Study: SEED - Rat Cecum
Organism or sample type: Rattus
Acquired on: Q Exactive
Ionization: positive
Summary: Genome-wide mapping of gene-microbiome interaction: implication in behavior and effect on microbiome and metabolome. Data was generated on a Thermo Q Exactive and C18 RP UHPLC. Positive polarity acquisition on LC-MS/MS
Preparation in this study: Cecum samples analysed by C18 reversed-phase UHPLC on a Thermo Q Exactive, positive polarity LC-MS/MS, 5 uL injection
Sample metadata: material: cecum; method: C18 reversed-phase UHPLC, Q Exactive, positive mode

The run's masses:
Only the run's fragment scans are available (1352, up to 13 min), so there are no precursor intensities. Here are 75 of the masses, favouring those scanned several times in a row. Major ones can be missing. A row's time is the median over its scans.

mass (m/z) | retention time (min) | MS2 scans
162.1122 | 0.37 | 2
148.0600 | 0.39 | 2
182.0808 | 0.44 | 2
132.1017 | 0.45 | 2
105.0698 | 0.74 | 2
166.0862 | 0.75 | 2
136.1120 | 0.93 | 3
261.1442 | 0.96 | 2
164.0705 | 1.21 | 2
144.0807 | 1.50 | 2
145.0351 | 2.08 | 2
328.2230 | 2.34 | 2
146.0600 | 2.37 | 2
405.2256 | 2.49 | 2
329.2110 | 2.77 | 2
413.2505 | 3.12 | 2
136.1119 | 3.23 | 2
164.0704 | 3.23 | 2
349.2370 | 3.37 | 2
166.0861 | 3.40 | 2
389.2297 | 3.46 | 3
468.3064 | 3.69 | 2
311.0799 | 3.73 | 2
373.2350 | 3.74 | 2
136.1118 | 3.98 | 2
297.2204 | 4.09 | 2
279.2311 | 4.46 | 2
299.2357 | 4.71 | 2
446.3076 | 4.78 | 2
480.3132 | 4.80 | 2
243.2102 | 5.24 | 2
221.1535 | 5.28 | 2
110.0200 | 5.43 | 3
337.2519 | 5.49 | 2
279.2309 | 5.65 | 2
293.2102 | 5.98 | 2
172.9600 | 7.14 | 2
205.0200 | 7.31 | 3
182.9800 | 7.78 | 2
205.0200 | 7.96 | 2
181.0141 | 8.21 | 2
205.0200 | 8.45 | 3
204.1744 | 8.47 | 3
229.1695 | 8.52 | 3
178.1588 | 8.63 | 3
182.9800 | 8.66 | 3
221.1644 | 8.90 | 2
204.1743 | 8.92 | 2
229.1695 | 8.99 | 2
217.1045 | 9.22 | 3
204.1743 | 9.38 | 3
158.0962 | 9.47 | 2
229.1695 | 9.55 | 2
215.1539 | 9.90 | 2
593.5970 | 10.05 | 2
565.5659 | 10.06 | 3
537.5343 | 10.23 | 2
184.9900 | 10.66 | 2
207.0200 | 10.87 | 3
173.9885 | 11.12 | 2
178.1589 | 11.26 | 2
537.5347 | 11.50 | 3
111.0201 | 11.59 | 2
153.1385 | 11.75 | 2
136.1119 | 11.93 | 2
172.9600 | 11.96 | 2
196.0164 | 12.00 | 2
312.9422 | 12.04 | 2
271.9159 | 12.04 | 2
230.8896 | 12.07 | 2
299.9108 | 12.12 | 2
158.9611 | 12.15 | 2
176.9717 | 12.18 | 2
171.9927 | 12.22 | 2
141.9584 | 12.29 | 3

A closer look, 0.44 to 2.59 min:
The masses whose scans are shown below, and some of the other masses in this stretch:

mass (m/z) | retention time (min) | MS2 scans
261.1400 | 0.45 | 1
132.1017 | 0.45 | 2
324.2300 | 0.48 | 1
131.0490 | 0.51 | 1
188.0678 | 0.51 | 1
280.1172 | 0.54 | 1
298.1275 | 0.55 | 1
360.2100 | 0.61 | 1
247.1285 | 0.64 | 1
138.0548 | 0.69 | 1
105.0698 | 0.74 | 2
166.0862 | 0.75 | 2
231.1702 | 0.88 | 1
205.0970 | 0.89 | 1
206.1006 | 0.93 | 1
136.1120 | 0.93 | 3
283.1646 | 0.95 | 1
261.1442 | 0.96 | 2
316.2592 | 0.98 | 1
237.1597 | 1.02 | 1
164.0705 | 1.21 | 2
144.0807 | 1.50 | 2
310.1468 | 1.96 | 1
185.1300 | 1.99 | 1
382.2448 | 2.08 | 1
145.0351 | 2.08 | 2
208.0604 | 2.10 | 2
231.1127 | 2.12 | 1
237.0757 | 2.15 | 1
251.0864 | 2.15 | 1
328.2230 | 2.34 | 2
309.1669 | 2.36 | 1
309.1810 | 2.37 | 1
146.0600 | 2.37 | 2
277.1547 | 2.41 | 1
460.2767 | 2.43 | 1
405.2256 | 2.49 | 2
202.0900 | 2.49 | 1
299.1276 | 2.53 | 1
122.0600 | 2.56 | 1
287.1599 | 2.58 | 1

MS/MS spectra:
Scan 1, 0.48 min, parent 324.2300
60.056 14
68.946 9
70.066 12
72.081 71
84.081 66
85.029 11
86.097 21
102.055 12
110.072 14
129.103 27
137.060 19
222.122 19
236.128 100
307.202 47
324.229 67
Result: Low-mass fragments fit 137.060 C8H9O2+, 129.103 C6H13N2O+, 102.055 C4H8NO2+, 86.097 C5H12N+, 85.029 C4H5O2+, 84.081 C5H10N+, 72.081 C4H10N+, 70.066 C4H8N+. Formula: undetermined. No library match.

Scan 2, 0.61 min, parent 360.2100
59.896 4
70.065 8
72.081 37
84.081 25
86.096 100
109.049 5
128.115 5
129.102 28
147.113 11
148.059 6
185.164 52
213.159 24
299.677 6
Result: Candidate ion formulas, none certain: C20H30N3OS+, score 0.60. Top candidate: [M+H]+ of C20H29N3OS. Assuming C20H30N3OS+: peaks explained: 185.164 C10H21N2O+, 129.102 C6H13N2O+, 86.096 C5H12N+, 84.081 C5H10N+, 72.081 C4H10N+, 70.065 C4H8N+. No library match.

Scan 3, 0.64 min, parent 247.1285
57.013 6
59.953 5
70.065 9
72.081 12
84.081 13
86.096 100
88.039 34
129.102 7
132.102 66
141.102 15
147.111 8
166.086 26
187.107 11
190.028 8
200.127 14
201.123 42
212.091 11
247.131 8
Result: [M+H]+ of C10H18N2O5. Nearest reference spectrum aspartylleucine, CC(C)CC(NC(=O)C(N)CC(=O)O)C(=O)O; the fit is partial, so an isomer is as likely. Belongs to Organic acids and derivatives / Carboxylic acids and derivatives.
Peaks: 247.131 C10H19N2O5+ (precursor); 212.091 C10H14NO4+ (H2O + NH3 lost); 201.123 C9H17N2O3+ (CH2O2 lost); 187.107 C8H15N2O3+ (C2H4O2 lost); 166.086 C9H12NO2+; 141.102 C7H13N2O+ (C3H6O4 lost); 132.102 C6H14NO2+ (C4H5NO3 lost); 129.102 C6H13N2O+ (C4H6O4 lost); 88.039 C3H6NO2+ (C7H13NO3 lost); 86.096 C5H12N+ (C5H7NO5 lost); 84.081 C5H10N+ (C5H9NO5 lost); 72.081 C4H10N+ (C6H9NO5 lost); 70.065 C4H8N+ (C6H11NO5 lost)

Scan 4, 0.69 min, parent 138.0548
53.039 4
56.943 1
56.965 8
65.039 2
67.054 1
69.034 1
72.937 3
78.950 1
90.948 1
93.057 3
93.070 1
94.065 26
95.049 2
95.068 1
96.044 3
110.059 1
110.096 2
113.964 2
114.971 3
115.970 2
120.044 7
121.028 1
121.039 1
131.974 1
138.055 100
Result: Composition C7H8NO2+; not identified further. (p = 1.00).
Peaks: 138.055 C7H8NO2+ (precursor); 120.044 C7H6NO+ (H2O lost); 96.044 C5H6NO+ (C2H2O lost); 95.049 C6H7O+ (HNCO lost); 94.065 C6H8N+ (CO2 lost); 93.057 C6H7N+•; 65.039 C5H5+ (C2H3NO2 lost); 53.039 C4H5+ (C3H3NO2 lost)

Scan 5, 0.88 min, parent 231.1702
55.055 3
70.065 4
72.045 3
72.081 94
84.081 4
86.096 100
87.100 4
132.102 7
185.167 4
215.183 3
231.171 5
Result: [M+H]+, C11H22N2O3, CCC(C)C(NC(=O)C(N)C(C)C)C(=O)O, ValylIsoleucine [level 2] Could also be Leucylvaline (CC(C)CC(N)C(=O)NC(C(=O)O)C(C)C).
Peaks: 231.171 C11H23N2O3+ (precursor); 132.102 C6H14NO2+ (C5H9NO lost); 86.096 C5H12N+ (C6H11NO3 lost); 84.081 C5H10N+ (C6H13NO3 lost); 72.081 C4H10N+ (C7H13NO3 lost); 70.065 C4H8N+ (C7H15NO3 lost); 55.055 C4H7+ (C7H16N2O3 lost)

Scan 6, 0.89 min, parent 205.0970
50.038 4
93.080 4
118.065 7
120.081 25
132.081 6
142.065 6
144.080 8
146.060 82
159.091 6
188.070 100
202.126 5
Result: Putatively Tryptophan (C11H12N2O2, [M+H]+): NC(Cc1c[nH]c2ccccc12)C(=O)O Alternative with the same formula: O=C(O)CNCc1c[nH]c2ccccc12.
Peaks: 188.070 C11H10NO2+ (NH3 lost); 159.091 C10H11N2+ (CH2O2 lost); 146.060 C9H8NO+ (C2H5NO lost); 144.080 C10H10N+ (CH3NO2 lost); 142.065 C10H8N+ (CH5NO2 lost); 132.081 C9H10N+ (C2H3NO2 lost); 118.065 C8H8N+ (C3H5NO2 lost)

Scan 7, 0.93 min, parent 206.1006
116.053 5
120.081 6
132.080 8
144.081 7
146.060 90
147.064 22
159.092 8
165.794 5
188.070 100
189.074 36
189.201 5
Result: [M+H]+ of C11H12N2O2, probably Tryptophan, NC(Cc1c[nH]c2ccccc12)C(=O)O. What was isolated is the M+1 isotope of that ion. (p = 0.77)

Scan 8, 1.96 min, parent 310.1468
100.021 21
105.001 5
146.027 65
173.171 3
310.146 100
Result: Ion C16H24NO3S+, likely [M+H]+ of C16H23NO3S; structure open. (p = 0.98). Likely class: Carboxylic acids and derivatives.
Peaks: 310.146 C16H24NO3S+ (precursor); 146.027 C5H8NO2S+ (C11H16O lost); 105.001 C3H5O2S+; 100.021 C4H6NS+
Candidates for C16H23NO3S [M+H]+, with the chance of each: CCC(C)(C)c1ccc(OCC2NC(C(=O)O)CS2)cc1 (16%); Cc1ccc(C(C)(C)C)c(OCC2NC(C(=O)O)CS2)c1 (4%); something else (80%)

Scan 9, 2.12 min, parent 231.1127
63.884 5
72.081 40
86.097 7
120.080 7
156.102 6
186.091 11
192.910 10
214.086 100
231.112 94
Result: Ion C13H15N2O2+, likely [M+H]+ of C13H14N2O2; structure open. (p = 0.94).
Peaks: 231.112 C13H15N2O2+ (precursor); 214.086 C13H12NO2+ (NH3 lost); 186.091 C12H12NO+ (CH3NO lost); 120.080 C8H10N+ (C5H5NO2 lost); 72.081 C4H10N+ (C9H5NO2 lost)

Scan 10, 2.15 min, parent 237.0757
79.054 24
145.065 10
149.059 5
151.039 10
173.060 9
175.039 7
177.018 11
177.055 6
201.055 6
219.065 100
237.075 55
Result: Ion C12H13O5+, likely [M+H]+ of C12H12O5; structure open. (p = 0.73).
Peaks: 237.075 C12H13O5+ (precursor); 219.065 C12H11O4+ (H2O lost); 201.055 C12H9O3+ (2 H2O lost); 177.055 C10H9O3+ (C2H4O2 lost); 177.018 C9H5O4+ (C3H8O lost); 175.039 C10H7O3+ (C2H6O2 lost); 173.060 C11H9O2+ (CH2O2 + H2O lost); 151.039 C8H7O3+ (C4H6O2 lost); 149.059 C9H9O2+ (C3H4O3 lost); 145.065 C10H9O+ (C2H4O4 lost); 79.054 C6H7+ (C6H6O5 lost)

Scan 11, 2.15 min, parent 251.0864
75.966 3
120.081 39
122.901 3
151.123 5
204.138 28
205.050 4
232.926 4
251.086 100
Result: Low-mass fragments fit 120.081 C8H10N+. Formula: undetermined. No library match.

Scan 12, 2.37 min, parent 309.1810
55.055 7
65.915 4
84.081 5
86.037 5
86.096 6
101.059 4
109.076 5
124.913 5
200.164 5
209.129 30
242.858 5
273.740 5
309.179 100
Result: Composition C16H25N2O4+; not identified further. (p = 0.97).
Peaks: 309.179 C16H25N2O4+ (precursor); 209.129 C11H17N2O2+ (C5H8O2 lost); 200.164 C11H22NO2+ (C5H3NO2 lost); 109.076 C6H9N2+; 101.059 C5H9O2+; 86.096 C5H12N+; 84.081 C5H10N+; 55.055 C4H7+

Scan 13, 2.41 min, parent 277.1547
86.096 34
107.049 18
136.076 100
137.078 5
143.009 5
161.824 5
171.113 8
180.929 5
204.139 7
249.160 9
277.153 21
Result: [M+H]+, C15H20N2O3, CC(C)CC1NC(=O)C(Cc2ccc(O)cc2)NC1=O, Cyclo(Tyr-Leu) [level 2] Stereochemistry is not determined.
Peaks: 277.153 C15H21N2O3+ (precursor); 249.160 C14H21N2O2+ (CO lost); 171.113 C8H15N2O2+ (C7H6O lost); 136.076 C8H10NO+ (C7H11NO2 lost); 107.049 C7H7O+ (C8H14N2O2 lost); 86.096 C5H12N+ (C10H9NO3 lost)

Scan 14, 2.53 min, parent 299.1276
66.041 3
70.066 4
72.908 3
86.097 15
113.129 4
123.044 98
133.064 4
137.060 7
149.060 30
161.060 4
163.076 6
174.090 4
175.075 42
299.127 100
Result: C18H19O4+ fits the precursor's mass; [M+H]+ of C18H18O4. Structure not assigned.
Peaks: 299.127 C18H19O4+ (precursor); 175.075 C11H11O2+ (C7H8O2 lost); 163.076 C10H11O2+ (C8H8O2 lost); 161.060 C10H9O2+ (C8H10O2 lost); 149.060 C9H9O2+ (C9H10O2 lost); 137.060 C8H9O2+ (C10H10O2 lost); 123.044 C7H7O2+ (C11H12O2 lost)

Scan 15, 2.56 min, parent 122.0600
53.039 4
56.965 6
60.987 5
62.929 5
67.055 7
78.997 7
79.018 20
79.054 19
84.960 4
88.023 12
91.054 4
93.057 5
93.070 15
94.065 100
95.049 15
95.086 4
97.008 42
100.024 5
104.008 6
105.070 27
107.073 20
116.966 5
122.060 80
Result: Composition C7H8NO+; not identified further. (p = 0.95).
Peaks: 122.060 C7H8NO+ (precursor); 95.049 C6H7O+ (HCN lost); 94.065 C6H8N+ (CO lost); 79.054 C6H7+ (HNCO lost); 79.018 C5H3O+ (C2H5N lost); 67.055 C5H7+ (C2HNO lost)

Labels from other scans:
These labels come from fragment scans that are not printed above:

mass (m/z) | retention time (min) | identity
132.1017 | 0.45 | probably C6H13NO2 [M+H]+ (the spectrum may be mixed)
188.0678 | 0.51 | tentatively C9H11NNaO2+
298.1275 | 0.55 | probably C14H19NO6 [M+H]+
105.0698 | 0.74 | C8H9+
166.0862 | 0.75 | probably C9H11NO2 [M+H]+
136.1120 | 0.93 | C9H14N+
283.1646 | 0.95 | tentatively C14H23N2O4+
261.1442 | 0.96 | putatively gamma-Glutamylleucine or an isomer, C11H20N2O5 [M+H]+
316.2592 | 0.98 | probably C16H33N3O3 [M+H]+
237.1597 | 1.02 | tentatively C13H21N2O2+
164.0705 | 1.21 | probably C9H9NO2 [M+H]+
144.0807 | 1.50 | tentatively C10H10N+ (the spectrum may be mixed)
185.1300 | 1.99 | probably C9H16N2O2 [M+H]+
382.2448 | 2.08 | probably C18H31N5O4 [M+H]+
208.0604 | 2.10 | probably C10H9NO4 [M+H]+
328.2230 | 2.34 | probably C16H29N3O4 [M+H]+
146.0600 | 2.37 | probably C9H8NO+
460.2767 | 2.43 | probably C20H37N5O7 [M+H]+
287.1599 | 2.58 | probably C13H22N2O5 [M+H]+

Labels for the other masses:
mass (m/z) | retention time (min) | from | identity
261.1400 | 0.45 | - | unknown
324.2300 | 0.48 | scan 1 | unknown
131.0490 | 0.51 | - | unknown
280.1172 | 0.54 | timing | probably [M+H-H2O]+ of the molecule that gives 298.1275 (C14H19NO6)
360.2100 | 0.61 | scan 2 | unknown
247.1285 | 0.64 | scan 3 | tentatively aspartylleucine or an isomer, C10H18N2O5 [M+H]+
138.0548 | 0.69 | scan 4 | C7H8NO2+
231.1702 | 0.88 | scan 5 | putatively ValylIsoleucine or an isomer, C11H22N2O3 [M+H]+
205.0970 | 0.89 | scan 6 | putatively Tryptophan or an isomer, C11H12N2O2 [M+H]+
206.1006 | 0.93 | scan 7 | perhaps an isotope peak of C11H13N2O2+
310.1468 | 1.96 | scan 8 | probably C16H23NO3S [M+H]+
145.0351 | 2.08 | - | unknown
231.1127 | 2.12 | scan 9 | probably C13H14N2O2 [M+H]+
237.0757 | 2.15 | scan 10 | probably C12H12O5 [M+H]+
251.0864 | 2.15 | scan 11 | unknown
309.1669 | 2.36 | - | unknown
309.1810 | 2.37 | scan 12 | C16H25N2O4+
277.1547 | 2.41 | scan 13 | putatively Cyclo(Tyr-Leu) or an isomer, C15H20N2O3 [M+H]+
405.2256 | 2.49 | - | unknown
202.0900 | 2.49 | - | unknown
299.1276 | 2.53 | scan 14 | probably C18H18O4 [M+H]+
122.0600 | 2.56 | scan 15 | C7H8NO+

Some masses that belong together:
- At 0.55 min, 2 masses probably come from one molecule, C14H19NO6: 298.1275 [M+H]+ and 280.1172 [M+H-H2O]+.